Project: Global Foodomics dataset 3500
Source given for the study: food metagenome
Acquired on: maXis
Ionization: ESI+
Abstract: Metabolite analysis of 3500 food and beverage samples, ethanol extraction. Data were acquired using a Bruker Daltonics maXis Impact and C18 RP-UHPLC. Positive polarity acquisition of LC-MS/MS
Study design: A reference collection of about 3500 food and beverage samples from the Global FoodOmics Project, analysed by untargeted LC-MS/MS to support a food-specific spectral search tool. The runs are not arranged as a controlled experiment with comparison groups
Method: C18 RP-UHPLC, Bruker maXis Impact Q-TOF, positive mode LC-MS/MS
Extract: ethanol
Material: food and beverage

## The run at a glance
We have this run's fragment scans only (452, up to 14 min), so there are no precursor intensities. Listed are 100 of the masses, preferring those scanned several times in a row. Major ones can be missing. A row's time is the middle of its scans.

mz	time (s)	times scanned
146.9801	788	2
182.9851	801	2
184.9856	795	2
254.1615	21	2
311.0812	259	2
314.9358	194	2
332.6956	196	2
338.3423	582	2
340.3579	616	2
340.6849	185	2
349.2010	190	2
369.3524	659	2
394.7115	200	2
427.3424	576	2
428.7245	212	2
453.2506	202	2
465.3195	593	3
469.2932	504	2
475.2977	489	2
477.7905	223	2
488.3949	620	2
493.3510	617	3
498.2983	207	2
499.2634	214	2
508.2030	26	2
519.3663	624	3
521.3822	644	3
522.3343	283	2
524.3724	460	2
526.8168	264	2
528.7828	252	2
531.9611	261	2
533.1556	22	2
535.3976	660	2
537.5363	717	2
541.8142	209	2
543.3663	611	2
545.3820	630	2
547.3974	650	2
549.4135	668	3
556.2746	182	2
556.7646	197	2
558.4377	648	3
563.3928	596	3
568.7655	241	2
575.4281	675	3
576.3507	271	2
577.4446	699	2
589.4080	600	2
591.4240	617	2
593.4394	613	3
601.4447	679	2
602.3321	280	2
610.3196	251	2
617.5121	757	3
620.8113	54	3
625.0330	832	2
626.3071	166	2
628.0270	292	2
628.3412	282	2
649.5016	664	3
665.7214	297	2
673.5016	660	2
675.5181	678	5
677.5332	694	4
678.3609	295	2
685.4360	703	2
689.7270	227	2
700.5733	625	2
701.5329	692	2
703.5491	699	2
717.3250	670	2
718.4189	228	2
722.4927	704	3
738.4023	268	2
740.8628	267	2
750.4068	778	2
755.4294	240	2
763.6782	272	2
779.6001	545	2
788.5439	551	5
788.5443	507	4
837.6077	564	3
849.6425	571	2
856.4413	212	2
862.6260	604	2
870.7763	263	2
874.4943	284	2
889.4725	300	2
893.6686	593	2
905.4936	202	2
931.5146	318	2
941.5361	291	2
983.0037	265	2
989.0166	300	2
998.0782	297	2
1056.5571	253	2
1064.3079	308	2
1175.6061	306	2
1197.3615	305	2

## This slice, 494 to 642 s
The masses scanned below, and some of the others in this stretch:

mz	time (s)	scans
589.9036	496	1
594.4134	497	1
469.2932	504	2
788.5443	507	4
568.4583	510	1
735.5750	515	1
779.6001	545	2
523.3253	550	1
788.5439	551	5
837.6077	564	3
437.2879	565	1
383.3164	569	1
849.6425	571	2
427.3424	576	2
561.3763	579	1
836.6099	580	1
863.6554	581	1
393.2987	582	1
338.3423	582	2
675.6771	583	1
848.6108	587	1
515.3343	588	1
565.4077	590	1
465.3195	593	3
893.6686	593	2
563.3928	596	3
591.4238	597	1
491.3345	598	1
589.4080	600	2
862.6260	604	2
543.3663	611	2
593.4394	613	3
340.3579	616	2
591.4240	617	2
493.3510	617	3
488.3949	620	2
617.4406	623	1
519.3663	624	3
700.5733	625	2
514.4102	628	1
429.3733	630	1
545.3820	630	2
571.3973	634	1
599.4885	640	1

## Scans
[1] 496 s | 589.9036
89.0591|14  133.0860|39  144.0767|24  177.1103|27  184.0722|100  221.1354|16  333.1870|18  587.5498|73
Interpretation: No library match. No confident formula. By mass alone: 144.0767 C5H10N3O2+, 133.0860 C6H13O3+. Often a marker: 133.0860 (polyethylene glycol unit); isomers are possible.

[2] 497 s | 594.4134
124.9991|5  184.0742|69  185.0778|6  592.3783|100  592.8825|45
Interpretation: Composition C30H61NO8P+; not identified further. Some main peaks are unassigned, so the spectrum may be mixed.

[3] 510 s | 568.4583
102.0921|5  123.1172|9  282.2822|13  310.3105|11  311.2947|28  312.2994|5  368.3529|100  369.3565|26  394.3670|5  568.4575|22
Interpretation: Peaks explained: 368.3529 C23H46NO2+, 311.2947 C20H39O2+, 310.3105 C20H40NO+, 123.1172 C9H15+. Likely formula C33H61NO6 ([M+H]+, ion C33H62NO6+). Estimated probability 0.84.
Chance of each structure for C33H61NO6 [M+H]+: CCCCCCCCCCCCCCCCCC(=O)OCCN1C(C)(C)CC(OC(=O)CCC(=O)O)CC1(C)C (in silico) 0.21; not listed 0.79

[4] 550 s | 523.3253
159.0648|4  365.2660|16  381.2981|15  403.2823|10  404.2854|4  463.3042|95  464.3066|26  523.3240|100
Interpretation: Peaks explained: 463.3042 C25H44NaO6+, 365.2660 C20H38NaO4+. Tentatively 2,3-diacetyloxypropyl 12-acetyloxyoctadecanoate, CCCCCCC(CCCCCCCCCCC(=O)OCC(COC(C)=O)OC(C)=O)OC(C)=O or a related isomer (C27H48O8, [M+Na]+). Estimated probability 0.52.
Chance of each structure for C27H48O8 [M+Na]+: 2,3-diacetyloxypropyl 12-acetyloxyoctadecanoate, CCCCCCC(CCCCCCCCCCC(=O)OCC(COC(C)=O)OC(C)=O)OC(C)=O 0.37; 1,3-diacetyloxypropan-2-yl 12-acetyloxyoctadecanoate, CCCCCCC(CCCCCCCCCCC(=O)OC(COC(C)=O)COC(C)=O)OC(C)=O 0.07; CCCCCCCC(CCCCCCCCCC(=O)OCC(COC(C)=O)OC(C)=O)OC(C)=O 0.06; 2,3-diacetyloxypropyl 3-acetyloxyoctadecanoate, CCCCCCCCCCCCCCCC(CC(=O)OCC(COC(C)=O)OC(C)=O)OC(C)=O 0.03; not listed 0.47

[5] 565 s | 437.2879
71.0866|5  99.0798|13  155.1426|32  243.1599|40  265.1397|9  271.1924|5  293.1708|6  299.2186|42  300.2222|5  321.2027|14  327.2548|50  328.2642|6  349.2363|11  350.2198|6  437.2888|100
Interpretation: Peaks explained: 349.2363 C19H34NaO4+, 243.1599 C13H23O4+, 155.1426 C10H19O+, 99.0798 C6H11O+, 71.0866 C5H11+. Composition C23H42NaO6+; not identified further.

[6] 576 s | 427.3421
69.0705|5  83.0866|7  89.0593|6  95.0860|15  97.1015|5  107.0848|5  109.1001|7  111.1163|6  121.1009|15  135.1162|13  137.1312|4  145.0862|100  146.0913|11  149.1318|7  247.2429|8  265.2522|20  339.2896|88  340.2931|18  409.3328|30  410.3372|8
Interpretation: Peaks explained: 409.3328 C25H45O4+, 339.2896 C21H39O3+, 265.2522 C18H33O+, 145.0862 C7H13O3+, 121.1009 C9H13+, 95.0860 C7H11+. Best ion formula, uncertain: C25H47O5+.

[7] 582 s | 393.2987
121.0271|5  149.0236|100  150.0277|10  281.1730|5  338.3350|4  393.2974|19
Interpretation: Fragment formulas: 281.1730 C14H26NaO4+, 121.0271 C5H6NaO2+. Likely formula C22H42O4 ([M+Na]+, ion C22H42NaO4+).

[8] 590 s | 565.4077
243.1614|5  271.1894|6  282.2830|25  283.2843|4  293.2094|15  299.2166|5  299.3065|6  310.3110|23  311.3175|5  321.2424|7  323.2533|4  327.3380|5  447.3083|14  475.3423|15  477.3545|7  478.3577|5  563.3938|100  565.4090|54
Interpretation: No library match. No confident formula.

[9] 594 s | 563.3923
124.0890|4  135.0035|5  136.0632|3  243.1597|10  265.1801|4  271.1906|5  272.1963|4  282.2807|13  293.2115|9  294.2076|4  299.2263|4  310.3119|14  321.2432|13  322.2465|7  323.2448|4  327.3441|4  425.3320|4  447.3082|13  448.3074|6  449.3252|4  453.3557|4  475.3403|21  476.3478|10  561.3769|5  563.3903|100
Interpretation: Best ion formula, uncertain: C31H56NaO7+. This ion alone may not settle the call. Estimated probability 0.60.

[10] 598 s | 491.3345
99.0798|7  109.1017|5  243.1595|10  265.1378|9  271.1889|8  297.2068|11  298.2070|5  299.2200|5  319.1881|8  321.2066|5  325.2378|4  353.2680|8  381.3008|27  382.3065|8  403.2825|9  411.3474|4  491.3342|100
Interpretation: Fragments: 403.2825 C23H40NaO4+, 381.3008 C23H41O4+, 297.2068 C17H29O4+, 243.1595 C13H23O4+. Best ion formula, uncertain: C27H48NaO6+.

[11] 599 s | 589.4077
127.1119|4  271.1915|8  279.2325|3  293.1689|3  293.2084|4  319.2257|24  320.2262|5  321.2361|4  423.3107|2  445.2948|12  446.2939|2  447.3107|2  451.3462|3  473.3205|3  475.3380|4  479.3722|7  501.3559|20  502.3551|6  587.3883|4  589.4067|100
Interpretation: Peaks explained: 501.3559 C29H50NaO5+, 479.3722 C27H52NaO5+, 319.2257 C18H32NaO3+, 293.2084 C16H30NaO3+, 271.1915 C15H27O4+, 127.1119 C8H15O+. Best ion formula, uncertain: C33H58NaO7+.

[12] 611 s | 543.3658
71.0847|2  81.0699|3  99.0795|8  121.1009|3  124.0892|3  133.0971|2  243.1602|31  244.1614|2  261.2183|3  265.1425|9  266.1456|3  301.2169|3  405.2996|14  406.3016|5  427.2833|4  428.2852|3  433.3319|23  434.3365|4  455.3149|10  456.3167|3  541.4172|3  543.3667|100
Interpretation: Fragment formulas: 433.3319 C27H45O4+, 427.2833 C25H40NaO4+, 265.1425 C13H22NaO4+, 243.1602 C13H23O4+. Best ion formula, uncertain: C31H52NaO6+.

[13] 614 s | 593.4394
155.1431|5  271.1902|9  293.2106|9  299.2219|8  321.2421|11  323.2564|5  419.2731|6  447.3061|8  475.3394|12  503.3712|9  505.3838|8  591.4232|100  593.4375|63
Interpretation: Fragments: 503.3712 C29H52NaO5+, 475.3394 C27H48NaO5+, 323.2564 C18H36NaO3+, 321.2421 C20H33O3+, 299.2219 C17H31O4+, 271.1902 C15H27O4+. Best ion formula, uncertain: C33H62NaO7+.

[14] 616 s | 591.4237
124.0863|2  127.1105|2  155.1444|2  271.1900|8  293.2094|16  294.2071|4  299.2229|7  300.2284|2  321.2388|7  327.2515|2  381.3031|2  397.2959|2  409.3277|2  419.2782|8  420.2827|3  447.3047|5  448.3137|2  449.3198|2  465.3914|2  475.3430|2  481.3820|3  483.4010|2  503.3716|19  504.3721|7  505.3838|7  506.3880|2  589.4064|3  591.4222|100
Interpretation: Peaks explained: 503.3716 C29H52NaO5+, 465.3914 C27H54NaO4+, 419.2782 C23H40NaO5+, 299.2229 C17H31O4+, 293.2094 C16H30NaO3+, 271.1900 C15H27O4+. Likely formula C33H60O7 ([M+Na]+, ion C33H60NaO7+). Estimated probability 0.73.

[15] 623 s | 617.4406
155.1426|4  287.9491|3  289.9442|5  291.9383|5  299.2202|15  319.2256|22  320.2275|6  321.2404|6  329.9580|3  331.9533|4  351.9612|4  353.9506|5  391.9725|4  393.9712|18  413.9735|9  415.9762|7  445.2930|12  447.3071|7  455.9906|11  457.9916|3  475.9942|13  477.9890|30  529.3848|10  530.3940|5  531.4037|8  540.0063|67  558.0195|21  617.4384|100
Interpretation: Best ion formula, uncertain: C35H62NaO7+. Some main peaks are unassigned, so the spectrum may be mixed.

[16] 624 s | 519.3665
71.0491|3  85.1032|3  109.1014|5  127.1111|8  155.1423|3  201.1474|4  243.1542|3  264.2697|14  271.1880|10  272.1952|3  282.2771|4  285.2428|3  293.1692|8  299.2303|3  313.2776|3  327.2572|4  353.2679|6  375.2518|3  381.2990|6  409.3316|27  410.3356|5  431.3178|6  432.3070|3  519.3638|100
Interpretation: Fragments: 409.3316 C25H45O4+, 353.2679 C19H38NaO4+, 271.1880 C13H28NaO4+, 127.1111 C8H15O+. Best ion formula, uncertain: C29H52NaO6+. Estimated probability 0.76.

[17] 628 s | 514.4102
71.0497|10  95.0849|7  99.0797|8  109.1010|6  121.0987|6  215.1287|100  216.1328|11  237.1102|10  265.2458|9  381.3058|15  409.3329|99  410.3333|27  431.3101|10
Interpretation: Best ion formula, uncertain: C29H56NO6+.

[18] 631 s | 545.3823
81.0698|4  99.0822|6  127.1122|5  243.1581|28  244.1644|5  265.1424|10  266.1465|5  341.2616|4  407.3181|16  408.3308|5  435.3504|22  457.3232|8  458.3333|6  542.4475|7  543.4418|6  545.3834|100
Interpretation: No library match. No confident formula. By mass alone: 127.1122 C8H15O+, 81.0698 C6H9+.

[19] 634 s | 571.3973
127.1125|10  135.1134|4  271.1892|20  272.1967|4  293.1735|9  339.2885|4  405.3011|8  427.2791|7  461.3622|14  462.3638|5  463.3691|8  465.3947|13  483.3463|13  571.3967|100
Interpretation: Best ion formula, uncertain: C33H56NaO6+.

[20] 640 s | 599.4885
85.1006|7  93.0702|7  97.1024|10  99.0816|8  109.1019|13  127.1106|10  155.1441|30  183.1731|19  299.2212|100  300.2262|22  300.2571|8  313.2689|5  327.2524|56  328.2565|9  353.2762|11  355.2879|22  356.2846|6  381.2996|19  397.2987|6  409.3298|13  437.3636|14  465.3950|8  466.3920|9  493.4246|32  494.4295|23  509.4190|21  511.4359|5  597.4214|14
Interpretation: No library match. No confident formula. By mass alone: 109.1019 C8H13+, 93.0702 C7H9+.

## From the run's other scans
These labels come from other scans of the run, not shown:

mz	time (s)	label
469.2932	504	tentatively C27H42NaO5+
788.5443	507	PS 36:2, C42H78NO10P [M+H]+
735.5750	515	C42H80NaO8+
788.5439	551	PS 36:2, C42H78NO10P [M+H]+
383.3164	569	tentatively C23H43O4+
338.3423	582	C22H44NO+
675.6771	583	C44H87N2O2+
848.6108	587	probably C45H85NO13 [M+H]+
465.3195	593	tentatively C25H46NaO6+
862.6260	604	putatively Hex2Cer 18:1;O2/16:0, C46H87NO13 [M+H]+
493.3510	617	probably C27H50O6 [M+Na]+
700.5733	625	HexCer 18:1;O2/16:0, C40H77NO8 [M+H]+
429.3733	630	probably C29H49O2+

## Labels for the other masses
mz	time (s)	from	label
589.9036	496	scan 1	unknown
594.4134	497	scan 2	probably C30H61NO8P+ (the spectrum may be mixed)
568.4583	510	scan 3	probably C33H61NO6 [M+H]+
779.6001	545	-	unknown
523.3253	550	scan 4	tentatively 2,3-diacetyloxypropyl 12-acetyloxyoctadecanoate or an isomer, C27H48O8 [M+Na]+
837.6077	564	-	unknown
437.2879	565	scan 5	probably C23H42NaO6+
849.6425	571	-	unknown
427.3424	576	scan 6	tentatively C25H47O5+
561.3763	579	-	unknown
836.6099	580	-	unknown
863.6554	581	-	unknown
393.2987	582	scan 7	probably C22H42O4 [M+Na]+
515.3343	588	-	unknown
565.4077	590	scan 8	unknown
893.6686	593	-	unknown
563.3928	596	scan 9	tentatively C31H56NaO7+
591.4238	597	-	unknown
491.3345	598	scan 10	tentatively C27H48NaO6+
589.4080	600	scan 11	tentatively C33H58NaO7+
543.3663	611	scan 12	tentatively C31H52NaO6+
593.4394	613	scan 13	tentatively C33H62NaO7+
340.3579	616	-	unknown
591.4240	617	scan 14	probably C33H60O7 [M+Na]+
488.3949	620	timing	probably [M+NH4]+ of the molecule that gives 493.3510 (C27H50O6)
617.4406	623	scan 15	tentatively C35H62NaO7+ (the spectrum may be mixed)
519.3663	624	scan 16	tentatively C29H52NaO6+
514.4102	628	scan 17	tentatively C29H56NO6+
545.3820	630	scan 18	unknown
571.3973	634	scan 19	tentatively C33H56NaO6+
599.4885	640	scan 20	unknown

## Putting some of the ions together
- At 617 s, 2 masses probably come from one molecule, C27H50O6: 493.3510 [M+Na]+ and 488.3949 [M+NH4]+.